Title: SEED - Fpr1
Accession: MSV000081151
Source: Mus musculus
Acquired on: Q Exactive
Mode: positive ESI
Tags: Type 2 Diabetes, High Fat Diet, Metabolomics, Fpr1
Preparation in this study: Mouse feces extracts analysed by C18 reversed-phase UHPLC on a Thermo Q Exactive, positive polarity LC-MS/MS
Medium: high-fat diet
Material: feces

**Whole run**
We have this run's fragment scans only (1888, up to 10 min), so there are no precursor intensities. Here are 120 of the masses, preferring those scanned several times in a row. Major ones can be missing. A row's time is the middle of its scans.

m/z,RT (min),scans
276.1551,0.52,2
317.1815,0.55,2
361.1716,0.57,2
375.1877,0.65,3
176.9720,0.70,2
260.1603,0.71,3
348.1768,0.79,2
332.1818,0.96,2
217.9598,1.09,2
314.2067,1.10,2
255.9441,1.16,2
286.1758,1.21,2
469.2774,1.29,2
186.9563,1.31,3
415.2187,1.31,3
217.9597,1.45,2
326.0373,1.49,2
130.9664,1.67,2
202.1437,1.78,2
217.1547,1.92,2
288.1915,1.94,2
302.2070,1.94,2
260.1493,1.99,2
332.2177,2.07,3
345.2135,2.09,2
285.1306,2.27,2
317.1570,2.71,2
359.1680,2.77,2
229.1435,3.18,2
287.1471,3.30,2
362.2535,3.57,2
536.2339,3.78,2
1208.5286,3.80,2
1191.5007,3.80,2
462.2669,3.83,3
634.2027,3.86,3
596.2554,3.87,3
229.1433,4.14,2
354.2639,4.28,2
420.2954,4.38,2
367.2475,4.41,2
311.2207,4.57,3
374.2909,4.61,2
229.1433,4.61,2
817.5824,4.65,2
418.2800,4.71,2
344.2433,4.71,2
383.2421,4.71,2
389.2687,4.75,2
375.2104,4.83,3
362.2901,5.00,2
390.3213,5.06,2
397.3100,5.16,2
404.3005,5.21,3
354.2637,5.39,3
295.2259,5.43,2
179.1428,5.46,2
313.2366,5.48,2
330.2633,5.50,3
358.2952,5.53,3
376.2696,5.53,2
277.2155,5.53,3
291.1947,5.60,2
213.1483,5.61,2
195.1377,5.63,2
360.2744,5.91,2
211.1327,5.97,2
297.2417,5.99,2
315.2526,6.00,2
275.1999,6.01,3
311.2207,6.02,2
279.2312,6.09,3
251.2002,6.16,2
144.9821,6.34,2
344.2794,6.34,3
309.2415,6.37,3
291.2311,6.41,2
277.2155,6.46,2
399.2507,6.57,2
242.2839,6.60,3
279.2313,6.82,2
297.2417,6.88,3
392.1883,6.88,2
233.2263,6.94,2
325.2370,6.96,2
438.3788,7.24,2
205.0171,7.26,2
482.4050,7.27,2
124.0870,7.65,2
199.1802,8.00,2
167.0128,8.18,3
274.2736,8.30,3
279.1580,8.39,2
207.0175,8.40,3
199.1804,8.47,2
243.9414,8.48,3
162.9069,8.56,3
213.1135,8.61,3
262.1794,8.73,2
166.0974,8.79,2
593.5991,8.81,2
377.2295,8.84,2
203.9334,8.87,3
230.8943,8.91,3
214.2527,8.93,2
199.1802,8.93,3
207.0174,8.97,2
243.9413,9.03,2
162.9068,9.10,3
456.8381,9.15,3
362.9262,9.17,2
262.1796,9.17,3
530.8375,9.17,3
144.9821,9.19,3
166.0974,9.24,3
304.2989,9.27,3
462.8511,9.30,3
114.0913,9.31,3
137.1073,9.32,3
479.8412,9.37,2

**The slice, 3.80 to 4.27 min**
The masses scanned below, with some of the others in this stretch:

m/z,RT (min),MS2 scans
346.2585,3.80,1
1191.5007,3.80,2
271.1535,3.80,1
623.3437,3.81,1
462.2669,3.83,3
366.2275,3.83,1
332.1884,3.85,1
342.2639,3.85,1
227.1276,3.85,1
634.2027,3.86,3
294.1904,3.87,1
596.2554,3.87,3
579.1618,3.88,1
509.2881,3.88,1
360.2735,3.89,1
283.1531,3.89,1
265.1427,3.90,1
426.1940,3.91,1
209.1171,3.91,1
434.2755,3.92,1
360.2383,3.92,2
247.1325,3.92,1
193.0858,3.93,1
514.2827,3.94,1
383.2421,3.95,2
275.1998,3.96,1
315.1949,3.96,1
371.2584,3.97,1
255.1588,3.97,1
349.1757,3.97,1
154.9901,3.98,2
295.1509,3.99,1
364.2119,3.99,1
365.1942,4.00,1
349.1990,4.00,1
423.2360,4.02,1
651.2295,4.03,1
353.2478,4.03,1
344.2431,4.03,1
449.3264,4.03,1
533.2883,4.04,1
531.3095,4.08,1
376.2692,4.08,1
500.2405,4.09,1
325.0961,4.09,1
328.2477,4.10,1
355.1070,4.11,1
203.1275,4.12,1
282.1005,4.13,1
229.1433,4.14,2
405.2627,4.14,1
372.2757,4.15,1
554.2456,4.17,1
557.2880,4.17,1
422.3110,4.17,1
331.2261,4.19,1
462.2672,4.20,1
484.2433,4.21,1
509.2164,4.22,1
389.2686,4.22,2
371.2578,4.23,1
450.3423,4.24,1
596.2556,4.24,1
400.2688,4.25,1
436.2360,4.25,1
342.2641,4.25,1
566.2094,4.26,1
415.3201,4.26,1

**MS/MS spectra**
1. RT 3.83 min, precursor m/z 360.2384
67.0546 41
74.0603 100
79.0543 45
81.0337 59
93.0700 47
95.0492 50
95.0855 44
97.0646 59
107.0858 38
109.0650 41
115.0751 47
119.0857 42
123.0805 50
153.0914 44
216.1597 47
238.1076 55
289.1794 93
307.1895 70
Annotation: Ion formula probably C18H34NO6+.
Peaks:
307.1895 C18H27O4+
289.1794 C18H25O3+
216.1597 C11H22NO3+
153.0914 C9H13O2+
123.0805 C8H11O+
119.0857 C9H11+
115.0751 C6H11O2+
109.0650 C7H9O+
107.0858 C8H11+
97.0646 C6H9O+
95.0855 C7H11+
95.0492 C6H7O+
93.0700 C7H9+
81.0337 C5H5O+
79.0543 C6H7+
67.0546 C5H7+

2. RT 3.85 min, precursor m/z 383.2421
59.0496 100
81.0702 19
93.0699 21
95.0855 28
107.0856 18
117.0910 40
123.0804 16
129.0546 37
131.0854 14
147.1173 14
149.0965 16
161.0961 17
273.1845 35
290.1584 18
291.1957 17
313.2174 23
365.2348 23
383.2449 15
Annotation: Ion formula probably C21H35O6+.
Peaks:
383.2449 C21H35O6+ precursor
291.1957 C18H27O3+
273.1845 C18H25O2+
161.0961 C11H13O+
149.0965 C10H13O+
147.1173 C11H15+
131.0854 C10H11+
129.0546 C6H9O3+
123.0804 C8H11O+
117.0910 C6H13O2+
107.0856 C8H11+
95.0855 C7H11+
93.0699 C7H9+
81.0702 C6H9+
59.0496 C3H7O+

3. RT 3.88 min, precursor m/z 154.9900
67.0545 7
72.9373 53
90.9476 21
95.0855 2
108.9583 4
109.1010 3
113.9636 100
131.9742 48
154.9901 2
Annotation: Likely inorganic or metal-containing ion.

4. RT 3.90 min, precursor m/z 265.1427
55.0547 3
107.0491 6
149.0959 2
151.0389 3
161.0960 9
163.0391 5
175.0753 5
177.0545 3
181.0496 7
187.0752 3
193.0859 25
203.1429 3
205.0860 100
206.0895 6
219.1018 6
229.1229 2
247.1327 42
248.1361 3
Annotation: Ion formula C15H21O4+; adduct and structure open.
Peaks:
247.1327 C15H19O3+
219.1018 C13H15O3+
205.0860 C12H13O3+
193.0859 C11H13O3+
181.0496 C9H9O4+
175.0753 C11H11O2+
163.0391 C9H7O3+
161.0960 C11H13O+
107.0491 C7H7O+

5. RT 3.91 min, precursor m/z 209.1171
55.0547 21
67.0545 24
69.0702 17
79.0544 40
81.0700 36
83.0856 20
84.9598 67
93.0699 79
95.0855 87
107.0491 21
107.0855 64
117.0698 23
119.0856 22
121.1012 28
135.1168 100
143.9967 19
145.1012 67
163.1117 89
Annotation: Ion formula C12H17O3+; adduct and structure open.
Peaks:
163.1117 C11H15O+
145.1012 C11H13+
135.1168 C10H15+
121.1012 C9H13+
119.0856 C9H11+
117.0698 C9H9+
107.0855 C8H11+
107.0491 C7H7O+
95.0855 C7H11+
93.0699 C7H9+
83.0856 C6H11+
81.0700 C6H9+
79.0544 C6H7+
69.0702 C5H9+
67.0545 C5H7+
55.0547 C4H7+

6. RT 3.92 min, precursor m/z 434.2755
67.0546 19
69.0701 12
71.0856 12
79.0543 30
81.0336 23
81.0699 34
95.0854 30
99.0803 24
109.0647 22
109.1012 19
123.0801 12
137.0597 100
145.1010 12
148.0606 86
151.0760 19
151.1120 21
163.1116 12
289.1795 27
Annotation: By mass alone: 151.1120 C10H15O+, 151.0760 C9H11O2+, 145.1010 C11H13+, 109.1012 C8H13+, 95.0854 C7H11+, 81.0699 C6H9+, 81.0336 C5H5O+, 79.0543 C6H7+, 71.0856 C5H11+, 69.0701 C5H9+, 67.0546 C5H7+. Tentative formulas, best first: C21H40NO8+ 0.49.

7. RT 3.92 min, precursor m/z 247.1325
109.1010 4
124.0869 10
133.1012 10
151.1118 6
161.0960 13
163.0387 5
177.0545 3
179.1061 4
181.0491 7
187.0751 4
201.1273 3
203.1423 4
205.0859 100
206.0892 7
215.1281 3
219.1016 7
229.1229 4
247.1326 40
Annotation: Ion formula C15H19O3+; adduct and structure open.
Peaks:
247.1326 C15H19O3+ precursor
219.1016 C13H15O3+
205.0859 C12H13O3+
187.0751 C12H11O2+
179.1061 C11H15O2+
163.0387 C9H7O3+
161.0960 C11H13O+
151.1118 C10H15O+
133.1012 C10H13+
109.1010 C8H13+

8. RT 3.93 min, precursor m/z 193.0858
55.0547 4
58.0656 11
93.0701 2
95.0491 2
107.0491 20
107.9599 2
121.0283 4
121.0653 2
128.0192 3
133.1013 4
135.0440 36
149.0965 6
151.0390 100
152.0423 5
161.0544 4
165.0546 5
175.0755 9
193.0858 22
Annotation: Ion formula C11H13O3+; adduct and structure open.
Peaks:
193.0858 C11H13O3+ precursor
175.0755 C11H11O2+
165.0546 C9H9O3+
151.0390 C8H7O3+
149.0965 C10H13O+
135.0440 C8H7O2+
107.0491 C7H7O+
55.0547 C4H7+

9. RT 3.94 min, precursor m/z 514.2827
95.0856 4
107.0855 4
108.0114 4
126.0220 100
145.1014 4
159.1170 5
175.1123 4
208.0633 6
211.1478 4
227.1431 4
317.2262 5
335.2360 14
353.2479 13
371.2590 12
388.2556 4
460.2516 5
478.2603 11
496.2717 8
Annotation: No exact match. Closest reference: taurohyocholic acid, CC(CCC(=O)NCCS(=O)(=O)O)C1CCC2C3C(O)C(O)C4CC(O)CCC4(C)C3CCC12C ([M+H-H2O]+ 498.2884), shifted by +15.9949 (+O). Ion formula C26H44NO7S+. Reads as an extra oxygen (hydroxylated or oxidized form). The scaffold is a hypothesis.
Peaks:
496.2717 C26H42NO6S+
478.2603 C26H40NO5S+
371.2590 C24H35O3+
353.2479 C24H33O2+
335.2360 C24H31O+
227.1431 C16H19O+
211.1478 C16H19+
208.0633 C7H14NO4S+
175.1123 C12H15O+
159.1170 C12H15+
145.1014 C11H13+
126.0220 C2H8NO3S+
108.0114 C2H6NO2S+
95.0856 C7H11+

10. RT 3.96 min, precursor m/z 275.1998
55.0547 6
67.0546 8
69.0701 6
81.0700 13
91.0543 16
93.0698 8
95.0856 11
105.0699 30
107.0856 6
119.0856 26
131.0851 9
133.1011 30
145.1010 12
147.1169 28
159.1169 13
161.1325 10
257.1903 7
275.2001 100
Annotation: Ion formula C18H27O2+; adduct and structure open. Class: Fatty Acyls.
Peaks:
275.2001 C18H27O2+ precursor
257.1903 C18H25O+
161.1325 C12H17+
159.1169 C12H15+
147.1169 C11H15+
145.1010 C11H13+
133.1011 C10H13+
131.0851 C10H11+
119.0856 C9H11+
107.0856 C8H11+
105.0699 C8H9+
95.0856 C7H11+
93.0698 C7H9+
91.0543 C7H7+
81.0700 C6H9+
69.0701 C5H9+
67.0546 C5H7+
55.0547 C4H7+

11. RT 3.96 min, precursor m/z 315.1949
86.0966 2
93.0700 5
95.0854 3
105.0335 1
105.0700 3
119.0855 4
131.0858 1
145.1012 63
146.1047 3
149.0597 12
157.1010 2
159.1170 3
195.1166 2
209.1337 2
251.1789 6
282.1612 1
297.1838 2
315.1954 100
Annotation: Ion formula C20H27O3+; adduct and structure open.
Peaks:
315.1954 C20H27O3+ precursor
251.1789 C19H23+
159.1170 C12H15+
149.0597 C9H9O2+
145.1012 C11H13+
119.0855 C9H11+
95.0854 C7H11+
93.0700 C7H9+

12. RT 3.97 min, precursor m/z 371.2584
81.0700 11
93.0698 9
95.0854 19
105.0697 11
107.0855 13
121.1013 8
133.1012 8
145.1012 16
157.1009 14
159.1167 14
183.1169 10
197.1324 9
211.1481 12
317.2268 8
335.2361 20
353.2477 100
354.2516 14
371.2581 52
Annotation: Ion formula C24H35O3+; adduct and structure open. Class: Steroids and steroid derivatives.
Peaks:
371.2581 C24H35O3+ precursor
353.2477 C24H33O2+
335.2361 C24H31O+
317.2268 C24H29+
211.1481 C16H19+
197.1324 C15H17+
183.1169 C14H15+
159.1167 C12H15+
157.1009 C12H13+
145.1012 C11H13+
133.1012 C10H13+
121.1013 C9H13+
107.0855 C8H11+
105.0697 C8H9+
95.0854 C7H11+
93.0698 C7H9+
81.0700 C6H9+

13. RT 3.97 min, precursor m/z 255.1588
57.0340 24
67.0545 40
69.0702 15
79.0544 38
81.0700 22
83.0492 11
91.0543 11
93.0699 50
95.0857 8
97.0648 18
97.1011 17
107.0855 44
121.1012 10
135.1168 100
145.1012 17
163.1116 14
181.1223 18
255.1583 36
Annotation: C14H23O4+; most likely C14H22O4 as [M+H]+. No structure assigned.
Peaks:
255.1583 C14H23O4+ precursor
181.1223 C11H17O2+
163.1116 C11H15O+
145.1012 C11H13+
135.1168 C10H15+
121.1012 C9H13+
107.0855 C8H11+
97.1011 C7H13+
97.0648 C6H9O+
95.0857 C7H11+
93.0699 C7H9+
91.0543 C7H7+
83.0492 C5H7O+
81.0700 C6H9+
79.0544 C6H7+
69.0702 C5H9+
67.0545 C5H7+
57.0340 C3H5O+

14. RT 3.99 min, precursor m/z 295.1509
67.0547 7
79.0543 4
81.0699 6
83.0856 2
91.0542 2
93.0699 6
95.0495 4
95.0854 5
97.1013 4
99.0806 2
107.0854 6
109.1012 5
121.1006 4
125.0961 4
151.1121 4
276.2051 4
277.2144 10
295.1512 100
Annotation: By mass alone: 151.1121 C10H15O+, 121.1006 C9H13+, 109.1012 C8H13+, 107.0854 C8H11+, 99.0806 C6H11O+, 97.1013 C7H13+, 95.0854 C7H11+, 95.0495 C6H7O+, 93.0699 C7H9+, 91.0542 C7H7+, 83.0856 C6H11+, 81.0699 C6H9+, 79.0543 C6H7+, 67.0547 C5H7+.

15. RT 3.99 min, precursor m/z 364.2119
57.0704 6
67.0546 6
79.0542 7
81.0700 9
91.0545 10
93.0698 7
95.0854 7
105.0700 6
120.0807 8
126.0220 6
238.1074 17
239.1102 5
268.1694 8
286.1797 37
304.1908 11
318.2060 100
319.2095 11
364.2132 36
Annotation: Ion formula C20H30NO5+; adduct and structure open. Class: Carboxylic acids and derivatives.
Peaks:
364.2132 C20H30NO5+ precursor
318.2060 C19H28NO3+
304.1908 C18H26NO3+
286.1797 C18H24NO2+
268.1694 C18H22NO+
238.1074 C12H16NO4+
120.0807 C8H10N+
105.0700 C8H9+
95.0854 C7H11+
93.0698 C7H9+
91.0545 C7H7+
81.0700 C6H9+
79.0542 C6H7+
67.0546 C5H7+
57.0704 C4H9+

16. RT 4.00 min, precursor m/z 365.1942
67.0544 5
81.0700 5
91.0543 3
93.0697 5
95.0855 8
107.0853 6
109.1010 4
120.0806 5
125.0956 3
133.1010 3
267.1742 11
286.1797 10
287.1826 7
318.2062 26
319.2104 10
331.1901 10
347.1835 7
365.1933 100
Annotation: Losses from the precursor: H2O to 347.1835. By mass alone: 133.1010 C10H13+, 120.0806 C8H10N+, 109.1010 C8H13+, 107.0853 C8H11+, 95.0855 C7H11+, 93.0697 C7H9+, 91.0543 C7H7+, 81.0700 C6H9+, 67.0544 C5H7+.

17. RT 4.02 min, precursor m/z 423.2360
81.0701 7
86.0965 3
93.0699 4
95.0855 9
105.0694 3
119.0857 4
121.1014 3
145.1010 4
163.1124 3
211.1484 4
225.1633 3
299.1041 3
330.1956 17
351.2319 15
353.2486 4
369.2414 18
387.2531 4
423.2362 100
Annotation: By mass alone: 163.1124 C11H15O+, 145.1010 C11H13+, 121.1014 C9H13+, 119.0857 C9H11+, 105.0694 C8H9+, 95.0855 C7H11+, 93.0699 C7H9+, 86.0965 C5H12N+, 81.0701 C6H9+.

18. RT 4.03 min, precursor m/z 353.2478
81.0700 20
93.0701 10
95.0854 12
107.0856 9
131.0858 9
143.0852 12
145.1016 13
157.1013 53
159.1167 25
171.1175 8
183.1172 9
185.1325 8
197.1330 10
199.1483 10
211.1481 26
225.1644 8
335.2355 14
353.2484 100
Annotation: Ion formula C24H33O2+; adduct and structure open. Class: Steroids and steroid derivatives.
Peaks:
353.2484 C24H33O2+ precursor
335.2355 C24H31O+
225.1644 C17H21+
211.1481 C16H19+
199.1483 C15H19+
197.1330 C15H17+
185.1325 C14H17+
183.1172 C14H15+
171.1175 C13H15+
159.1167 C12H15+
157.1013 C12H13+
145.1016 C11H13+
143.0852 C11H11+
131.0858 C10H11+
107.0856 C8H11+
95.0854 C7H11+
93.0701 C7H9+
81.0700 C6H9+

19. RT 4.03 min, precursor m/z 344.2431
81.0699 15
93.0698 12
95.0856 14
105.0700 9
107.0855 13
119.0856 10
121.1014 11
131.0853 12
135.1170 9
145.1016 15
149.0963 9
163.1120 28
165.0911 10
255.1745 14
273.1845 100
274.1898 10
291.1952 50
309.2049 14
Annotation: C18H34NO5+; most likely C18H30O5 as [M+NH4]+. No structure assigned.
Peaks:
309.2049 C18H29O4+
291.1952 C18H27O3+
273.1845 C18H25O2+
255.1745 C18H23O+
165.0911 C10H13O2+
163.1120 C11H15O+
149.0963 C10H13O+
145.1016 C11H13+
135.1170 C10H15+
131.0853 C10H11+
121.1014 C9H13+
119.0856 C9H11+
107.0855 C8H11+
105.0700 C8H9+
95.0856 C7H11+
93.0698 C7H9+
81.0699 C6H9+

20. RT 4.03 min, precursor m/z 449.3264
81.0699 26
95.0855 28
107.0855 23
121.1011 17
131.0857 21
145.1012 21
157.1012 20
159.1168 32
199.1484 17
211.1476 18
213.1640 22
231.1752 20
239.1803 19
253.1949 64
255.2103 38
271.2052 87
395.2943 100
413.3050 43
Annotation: Level 3: related to the [M+H]+ ion of Latimerol, CC(CCCC(CO)CO)C1CCC2C3C(O)CC4CC(O)CCC4(C)C3CC(O)C12C, with -H4 (-4.0313 Da). That gives C27H44O5 ([M+H]+). The scaffold is a hypothesis.
Peaks:
413.3050 C27H41O3+
395.2943 C27H39O2+
271.2052 C19H27O+
255.2103 C19H27+
231.1752 C16H23O+
213.1640 C16H21+
211.1476 C16H19+
199.1484 C15H19+
159.1168 C12H15+
157.1012 C12H13+
145.1012 C11H13+
131.0857 C10H11+
121.1011 C9H13+
107.0855 C8H11+
95.0855 C7H11+

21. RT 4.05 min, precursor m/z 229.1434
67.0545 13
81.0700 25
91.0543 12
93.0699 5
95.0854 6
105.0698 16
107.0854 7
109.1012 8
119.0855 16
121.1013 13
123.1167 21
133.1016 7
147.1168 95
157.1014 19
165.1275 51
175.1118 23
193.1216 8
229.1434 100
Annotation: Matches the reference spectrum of FA 12:2;O2: C12H20O4, ion [M+H]+.
Peaks:
229.1434 C12H21O4+ precursor
193.1216 C12H17O2+
175.1118 C12H15O+
165.1275 C11H17O+
157.1014 C12H13+
147.1168 C11H15+
133.1016 C10H13+
123.1167 C9H15+
121.1013 C9H13+
119.0855 C9H11+
109.1012 C8H13+
107.0854 C8H11+
105.0698 C8H9+
95.0854 C7H11+
93.0699 C7H9+
91.0543 C7H7+
81.0700 C6H9+
67.0545 C5H7+

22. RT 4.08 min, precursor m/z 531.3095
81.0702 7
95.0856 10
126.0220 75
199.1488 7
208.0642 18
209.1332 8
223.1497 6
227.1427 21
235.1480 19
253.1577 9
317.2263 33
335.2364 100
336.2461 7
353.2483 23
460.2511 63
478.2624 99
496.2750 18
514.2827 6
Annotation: C26H47N2O7S+; most likely C26H43NO7S as [M+NH4]+. No structure assigned.
Chance of each structure for C26H43NO7S [M+NH4]+:
7-oxo-taurodeoxycholate, CC(CCC(=O)NCCS(=O)(=O)O)C1CCC2C3C(=O)CC4CC(O)CCC4(C)C3CC(O)C12C (44%)
something else (56%)
Peaks:
514.2827 C26H44NO7S+
496.2750 C26H42NO6S+
478.2624 C26H40NO5S+
460.2511 C26H38NO4S+
227.1427 C16H19O+
209.1332 C16H17+
208.0642 C7H14NO4S+
199.1488 C15H19+
126.0220 C2H8NO3S+
95.0856 C7H11+
81.0702 C6H9+

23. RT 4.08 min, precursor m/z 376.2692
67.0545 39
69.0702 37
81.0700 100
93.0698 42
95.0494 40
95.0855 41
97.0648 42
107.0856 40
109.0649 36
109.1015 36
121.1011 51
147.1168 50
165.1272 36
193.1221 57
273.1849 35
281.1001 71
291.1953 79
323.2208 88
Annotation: C19H38NO6+; most likely C19H34O6 as [M+NH4]+. No structure assigned.
Peaks:
323.2208 C19H31O4+
291.1953 C18H27O3+
273.1849 C18H25O2+
193.1221 C12H17O2+
165.1272 C11H17O+
147.1168 C11H15+
121.1011 C9H13+
109.1015 C8H13+
109.0649 C7H9O+
107.0856 C8H11+
97.0648 C6H9O+
95.0855 C7H11+
95.0494 C6H7O+
93.0698 C7H9+
81.0700 C6H9+
69.0702 C5H9+
67.0545 C5H7+

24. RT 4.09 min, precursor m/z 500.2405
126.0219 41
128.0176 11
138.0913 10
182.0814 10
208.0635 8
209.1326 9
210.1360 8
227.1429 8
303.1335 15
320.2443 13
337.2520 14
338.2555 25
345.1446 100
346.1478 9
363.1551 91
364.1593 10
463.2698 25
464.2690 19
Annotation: Not annotated.

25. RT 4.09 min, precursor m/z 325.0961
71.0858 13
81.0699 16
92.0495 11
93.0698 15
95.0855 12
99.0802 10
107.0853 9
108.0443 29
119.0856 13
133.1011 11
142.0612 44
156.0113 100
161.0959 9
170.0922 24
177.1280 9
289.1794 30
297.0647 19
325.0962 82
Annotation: C13H17N4O4S+; most likely C13H16N4O4S as [M+H]+. No structure assigned. Class: Benzene and substituted derivatives. A better scan would help confirm this.
Chance of each structure for C13H16N4O4S [M+H]+:
CNc1ccc(S(=O)(=O)Nc2cc(OC)nc(OC)n2)cc1 (in silico) (13%)
something else (87%)
Peaks:
325.0962 C13H17N4O4S+ precursor
297.0647 C11H13N4O4S+
170.0922 C7H12N3O2+
161.0959 C11H13O+
156.0113 C6H6NO2S+
142.0612 C5H8N3O2+
133.1011 C10H13+
119.0856 C9H11+
108.0443 C6H6NO+
107.0853 C8H11+
99.0802 C6H11O+
95.0855 C7H11+
93.0698 C7H9+
92.0495 C6H6N+
81.0699 C6H9+
71.0858 C5H11+

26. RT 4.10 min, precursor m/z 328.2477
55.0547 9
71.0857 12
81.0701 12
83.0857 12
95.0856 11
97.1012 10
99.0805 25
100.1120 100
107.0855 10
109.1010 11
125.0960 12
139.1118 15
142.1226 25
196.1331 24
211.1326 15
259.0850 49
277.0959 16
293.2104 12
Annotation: Ion formula C18H34NO4+; adduct and structure open.
Peaks:
293.2104 C18H29O3+
211.1326 C12H19O3+
196.1331 C11H18NO2+
142.1226 C8H16NO+
139.1118 C9H15O+
125.0960 C8H13O+
109.1010 C8H13+
107.0855 C8H11+
100.1120 C6H14N+
99.0805 C6H11O+
97.1012 C7H13+
95.0856 C7H11+
83.0857 C6H11+
81.0701 C6H9+
71.0857 C5H11+
55.0547 C4H7+

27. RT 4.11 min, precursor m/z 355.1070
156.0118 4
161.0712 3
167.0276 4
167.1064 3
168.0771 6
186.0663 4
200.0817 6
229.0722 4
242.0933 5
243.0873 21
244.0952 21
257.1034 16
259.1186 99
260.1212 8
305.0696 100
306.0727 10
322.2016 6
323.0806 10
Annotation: C14H19N4O5S+; most likely C14H18N4O5S as [M+H]+. No structure assigned.
Peaks:
323.0806 C13H15N4O4S+
305.0696 C13H13N4O3S+
259.1186 C13H15N4O2+
257.1034 C13H13N4O2+
244.0952 C12H12N4O2+•
243.0873 C12H11N4O2+
242.0933 C13H12N3O2+
229.0722 C11H9N4O2+
200.0817 C11H10N3O+
186.0663 C10H8N3O+
168.0771 C7H10N3O2+
156.0118 C6H6NO2S+

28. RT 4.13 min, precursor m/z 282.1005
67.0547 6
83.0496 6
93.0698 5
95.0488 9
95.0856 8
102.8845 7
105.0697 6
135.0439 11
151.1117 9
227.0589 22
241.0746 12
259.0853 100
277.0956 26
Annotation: Likely metal adduct ion.

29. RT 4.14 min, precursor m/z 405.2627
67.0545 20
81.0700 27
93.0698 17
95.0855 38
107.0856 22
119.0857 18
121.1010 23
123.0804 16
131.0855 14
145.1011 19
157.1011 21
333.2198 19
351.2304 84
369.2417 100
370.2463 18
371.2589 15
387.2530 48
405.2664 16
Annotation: Level 3: related to the [M+H-H2O]+ ion of cholic acid, CC(CCC(=O)O)C1CCC2C3C(O)CC4CC(O)CCC4(C)C3CC(O)C12C, with +O -H2 (+13.9793 Da). Ion formula C24H37O5+. The scaffold is a hypothesis.
Peaks:
405.2664 C24H37O5+ precursor
387.2530 C24H35O4+
369.2417 C24H33O3+
351.2304 C24H31O2+
157.1011 C12H13+
145.1011 C11H13+
131.0855 C10H11+
123.0804 C8H11O+
121.1010 C9H13+
119.0857 C9H11+
107.0856 C8H11+
95.0855 C7H11+
93.0698 C7H9+
81.0700 C6H9+
67.0545 C5H7+

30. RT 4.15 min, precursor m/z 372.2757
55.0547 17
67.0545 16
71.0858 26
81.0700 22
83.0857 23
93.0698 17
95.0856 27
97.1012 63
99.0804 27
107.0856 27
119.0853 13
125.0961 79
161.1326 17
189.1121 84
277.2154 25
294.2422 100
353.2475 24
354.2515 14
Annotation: C20H38NO5+; most likely C20H37NO5 as [M+H]+. No structure assigned.
Peaks:
294.2422 C18H32NO2+
277.2154 C18H29O2+
189.1121 C9H17O4+
161.1326 C12H17+
125.0961 C8H13O+
119.0853 C9H11+
107.0856 C8H11+
99.0804 C6H11O+
97.1012 C7H13+
95.0856 C7H11+
93.0698 C7H9+
83.0857 C6H11+
81.0700 C6H9+
71.0858 C5H11+
67.0545 C5H7+
55.0547 C4H7+

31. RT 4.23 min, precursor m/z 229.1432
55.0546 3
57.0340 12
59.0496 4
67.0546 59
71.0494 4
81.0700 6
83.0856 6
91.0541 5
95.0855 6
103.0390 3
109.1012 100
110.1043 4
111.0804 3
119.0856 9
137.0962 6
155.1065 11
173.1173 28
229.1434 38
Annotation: C12H21O4+; most likely C12H20O4 as [M+H]+. No structure assigned.
Peaks:
229.1434 C12H21O4+ precursor
173.1173 C9H17O3+
155.1065 C9H15O2+
137.0962 C9H13O+
119.0856 C9H11+
109.1012 C8H13+
95.0855 C7H11+
91.0541 C7H7+
83.0856 C6H11+
81.0700 C6H9+
67.0546 C5H7+
57.0340 C3H5O+

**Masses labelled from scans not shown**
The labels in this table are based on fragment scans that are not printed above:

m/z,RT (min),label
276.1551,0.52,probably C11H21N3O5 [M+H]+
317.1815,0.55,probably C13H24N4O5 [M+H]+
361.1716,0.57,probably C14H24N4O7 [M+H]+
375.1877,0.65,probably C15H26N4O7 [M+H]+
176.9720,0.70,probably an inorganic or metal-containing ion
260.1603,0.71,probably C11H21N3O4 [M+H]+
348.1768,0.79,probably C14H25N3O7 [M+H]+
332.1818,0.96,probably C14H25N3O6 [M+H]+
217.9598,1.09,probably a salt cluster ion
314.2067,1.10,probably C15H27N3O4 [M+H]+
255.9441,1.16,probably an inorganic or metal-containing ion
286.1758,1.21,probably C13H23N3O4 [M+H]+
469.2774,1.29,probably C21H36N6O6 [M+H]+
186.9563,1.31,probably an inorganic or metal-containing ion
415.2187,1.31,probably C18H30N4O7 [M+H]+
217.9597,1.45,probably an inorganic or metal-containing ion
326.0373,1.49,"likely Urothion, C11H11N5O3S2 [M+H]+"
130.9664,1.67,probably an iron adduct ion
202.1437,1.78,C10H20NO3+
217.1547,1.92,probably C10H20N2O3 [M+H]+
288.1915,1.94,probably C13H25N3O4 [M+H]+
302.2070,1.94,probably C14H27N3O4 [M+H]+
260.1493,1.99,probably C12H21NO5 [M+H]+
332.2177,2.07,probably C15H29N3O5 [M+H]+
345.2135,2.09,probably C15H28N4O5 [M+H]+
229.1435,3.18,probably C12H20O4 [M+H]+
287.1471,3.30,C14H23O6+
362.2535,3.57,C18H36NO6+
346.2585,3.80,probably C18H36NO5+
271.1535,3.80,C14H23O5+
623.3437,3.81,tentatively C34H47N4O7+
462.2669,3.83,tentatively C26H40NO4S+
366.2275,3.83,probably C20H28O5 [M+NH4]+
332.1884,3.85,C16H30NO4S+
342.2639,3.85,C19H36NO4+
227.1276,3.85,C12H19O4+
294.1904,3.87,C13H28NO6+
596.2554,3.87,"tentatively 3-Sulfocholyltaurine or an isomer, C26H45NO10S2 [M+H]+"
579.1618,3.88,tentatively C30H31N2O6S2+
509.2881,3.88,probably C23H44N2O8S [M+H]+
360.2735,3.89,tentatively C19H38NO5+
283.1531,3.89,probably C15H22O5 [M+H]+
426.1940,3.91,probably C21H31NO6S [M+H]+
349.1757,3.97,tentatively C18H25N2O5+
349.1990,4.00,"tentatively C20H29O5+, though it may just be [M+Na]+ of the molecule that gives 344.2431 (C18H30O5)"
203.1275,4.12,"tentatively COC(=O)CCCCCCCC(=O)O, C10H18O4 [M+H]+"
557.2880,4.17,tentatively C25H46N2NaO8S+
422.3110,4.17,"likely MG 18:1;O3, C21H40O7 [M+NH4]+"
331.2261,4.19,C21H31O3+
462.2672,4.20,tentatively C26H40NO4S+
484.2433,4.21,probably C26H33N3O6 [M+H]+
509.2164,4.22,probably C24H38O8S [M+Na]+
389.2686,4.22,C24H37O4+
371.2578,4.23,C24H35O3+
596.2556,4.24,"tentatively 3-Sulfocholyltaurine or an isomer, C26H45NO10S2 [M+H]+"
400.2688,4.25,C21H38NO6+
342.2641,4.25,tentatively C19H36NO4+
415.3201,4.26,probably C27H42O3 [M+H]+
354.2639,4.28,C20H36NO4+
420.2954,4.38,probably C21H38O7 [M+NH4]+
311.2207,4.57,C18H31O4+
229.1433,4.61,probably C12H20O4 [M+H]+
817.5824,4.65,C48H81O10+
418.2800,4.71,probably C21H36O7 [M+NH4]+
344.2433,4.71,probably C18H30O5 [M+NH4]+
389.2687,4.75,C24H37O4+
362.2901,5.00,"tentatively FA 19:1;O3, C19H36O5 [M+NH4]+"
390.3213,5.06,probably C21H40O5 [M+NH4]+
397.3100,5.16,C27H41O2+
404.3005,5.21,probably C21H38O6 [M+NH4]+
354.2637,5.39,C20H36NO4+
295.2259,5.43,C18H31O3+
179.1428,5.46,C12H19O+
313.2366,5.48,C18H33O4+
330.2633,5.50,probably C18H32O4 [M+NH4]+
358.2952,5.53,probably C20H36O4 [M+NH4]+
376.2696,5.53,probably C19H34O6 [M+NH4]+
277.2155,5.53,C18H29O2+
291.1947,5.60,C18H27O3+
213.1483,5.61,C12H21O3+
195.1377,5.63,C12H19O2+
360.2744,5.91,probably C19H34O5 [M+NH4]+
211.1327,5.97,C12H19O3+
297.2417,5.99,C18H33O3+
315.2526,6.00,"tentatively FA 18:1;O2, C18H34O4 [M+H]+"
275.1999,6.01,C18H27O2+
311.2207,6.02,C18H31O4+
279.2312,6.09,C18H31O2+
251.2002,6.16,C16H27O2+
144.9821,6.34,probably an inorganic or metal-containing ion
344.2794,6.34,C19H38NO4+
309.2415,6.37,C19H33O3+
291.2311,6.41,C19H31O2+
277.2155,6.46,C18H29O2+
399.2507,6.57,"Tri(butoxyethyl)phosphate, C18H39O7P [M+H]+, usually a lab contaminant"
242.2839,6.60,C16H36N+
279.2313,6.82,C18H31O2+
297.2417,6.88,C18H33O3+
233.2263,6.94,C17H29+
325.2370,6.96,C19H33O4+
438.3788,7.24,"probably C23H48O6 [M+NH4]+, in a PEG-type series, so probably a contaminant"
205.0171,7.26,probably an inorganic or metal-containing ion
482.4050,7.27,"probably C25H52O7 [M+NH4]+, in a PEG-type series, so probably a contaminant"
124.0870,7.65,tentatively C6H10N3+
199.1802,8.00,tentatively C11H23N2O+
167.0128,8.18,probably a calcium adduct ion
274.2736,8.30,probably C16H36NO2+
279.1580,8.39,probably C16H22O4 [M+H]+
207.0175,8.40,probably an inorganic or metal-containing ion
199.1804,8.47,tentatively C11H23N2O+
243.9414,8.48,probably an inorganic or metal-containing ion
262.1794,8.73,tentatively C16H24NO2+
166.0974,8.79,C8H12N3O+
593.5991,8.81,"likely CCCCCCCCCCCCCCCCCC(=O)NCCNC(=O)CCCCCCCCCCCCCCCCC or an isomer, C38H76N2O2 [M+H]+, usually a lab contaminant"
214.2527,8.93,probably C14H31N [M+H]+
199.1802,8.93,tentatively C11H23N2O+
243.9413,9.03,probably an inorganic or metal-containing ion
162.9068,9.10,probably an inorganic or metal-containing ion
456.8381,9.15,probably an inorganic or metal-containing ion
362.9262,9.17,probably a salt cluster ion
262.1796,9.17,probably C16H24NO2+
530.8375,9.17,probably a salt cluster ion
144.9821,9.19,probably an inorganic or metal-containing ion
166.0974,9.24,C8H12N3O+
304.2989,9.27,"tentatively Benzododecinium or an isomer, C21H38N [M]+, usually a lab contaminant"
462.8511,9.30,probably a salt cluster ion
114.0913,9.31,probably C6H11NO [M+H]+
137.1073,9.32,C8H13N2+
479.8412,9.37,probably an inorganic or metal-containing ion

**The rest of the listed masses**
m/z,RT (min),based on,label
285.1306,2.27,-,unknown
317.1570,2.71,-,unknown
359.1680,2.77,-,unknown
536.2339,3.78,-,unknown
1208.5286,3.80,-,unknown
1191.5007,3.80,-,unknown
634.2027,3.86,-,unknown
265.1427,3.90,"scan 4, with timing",probably [M+H-H2O]+ of the molecule that gives 283.1531 (C15H22O5)
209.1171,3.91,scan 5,C12H17O3+
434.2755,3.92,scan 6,unknown
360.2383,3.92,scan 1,tentatively C18H34NO6+
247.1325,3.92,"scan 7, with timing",probably [M+H-2H2O]+ of the molecule that gives 283.1531 (C15H22O5)
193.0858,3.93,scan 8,C11H13O3+
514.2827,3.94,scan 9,C26H44NO7S+
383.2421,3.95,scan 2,tentatively C21H35O6+
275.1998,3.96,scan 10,C18H27O2+
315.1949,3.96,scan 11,C20H27O3+
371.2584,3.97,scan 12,C24H35O3+
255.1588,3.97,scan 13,probably C14H22O4 [M+H]+
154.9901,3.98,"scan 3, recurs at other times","probably an inorganic or metal-containing ion (perhaps background, or a peak's tail)"
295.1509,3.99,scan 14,unknown
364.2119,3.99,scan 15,C20H30NO5+
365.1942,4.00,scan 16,unknown
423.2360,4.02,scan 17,unknown
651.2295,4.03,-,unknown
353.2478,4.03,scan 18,C24H33O2+
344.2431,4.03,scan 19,probably C18H30O5 [M+NH4]+
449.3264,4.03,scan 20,probably C27H44O5 [M+H]+
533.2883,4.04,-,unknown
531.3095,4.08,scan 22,probably C26H43NO7S [M+NH4]+
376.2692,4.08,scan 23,probably C19H34O6 [M+NH4]+
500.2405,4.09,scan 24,unknown
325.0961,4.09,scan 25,probably C13H16N4O4S [M+H]+
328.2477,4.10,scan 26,C18H34NO4+
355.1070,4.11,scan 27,probably C14H18N4O5S [M+H]+
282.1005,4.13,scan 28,probably a metal adduct ion
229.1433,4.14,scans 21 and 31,"putatively FA 12:2;O2, C12H20O4 [M+H]+"
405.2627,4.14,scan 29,C24H37O5+
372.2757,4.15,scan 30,probably C20H37NO5 [M+H]+
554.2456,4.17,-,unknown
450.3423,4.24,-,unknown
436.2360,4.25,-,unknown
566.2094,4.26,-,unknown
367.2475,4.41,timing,probably [M+H-2H2O]+ of the molecule that gives 420.2954 (C21H38O7)
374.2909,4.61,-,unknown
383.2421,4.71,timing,probably [M+H-H2O]+ of the molecule that gives 418.2800 (C21H36O7)
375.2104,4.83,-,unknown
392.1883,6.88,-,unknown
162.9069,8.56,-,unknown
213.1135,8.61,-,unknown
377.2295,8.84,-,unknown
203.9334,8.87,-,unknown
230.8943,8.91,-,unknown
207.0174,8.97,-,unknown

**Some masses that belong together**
- At 3.89 min, 3 masses probably come from one molecule, C15H22O5: 283.1531 [M+H]+, 265.1427 [M+H-H2O]+ and 247.1325 [M+H-2H2O]+.
- At 4.38 min, 2 masses probably come from one molecule, C21H38O7: 420.2954 [M+NH4]+ and 367.2475 [M+H-2H2O]+.
- At 4.71 min, 2 masses probably come from one molecule, C21H36O7: 418.2800 [M+NH4]+ and 383.2421 [M+H-H2O]+.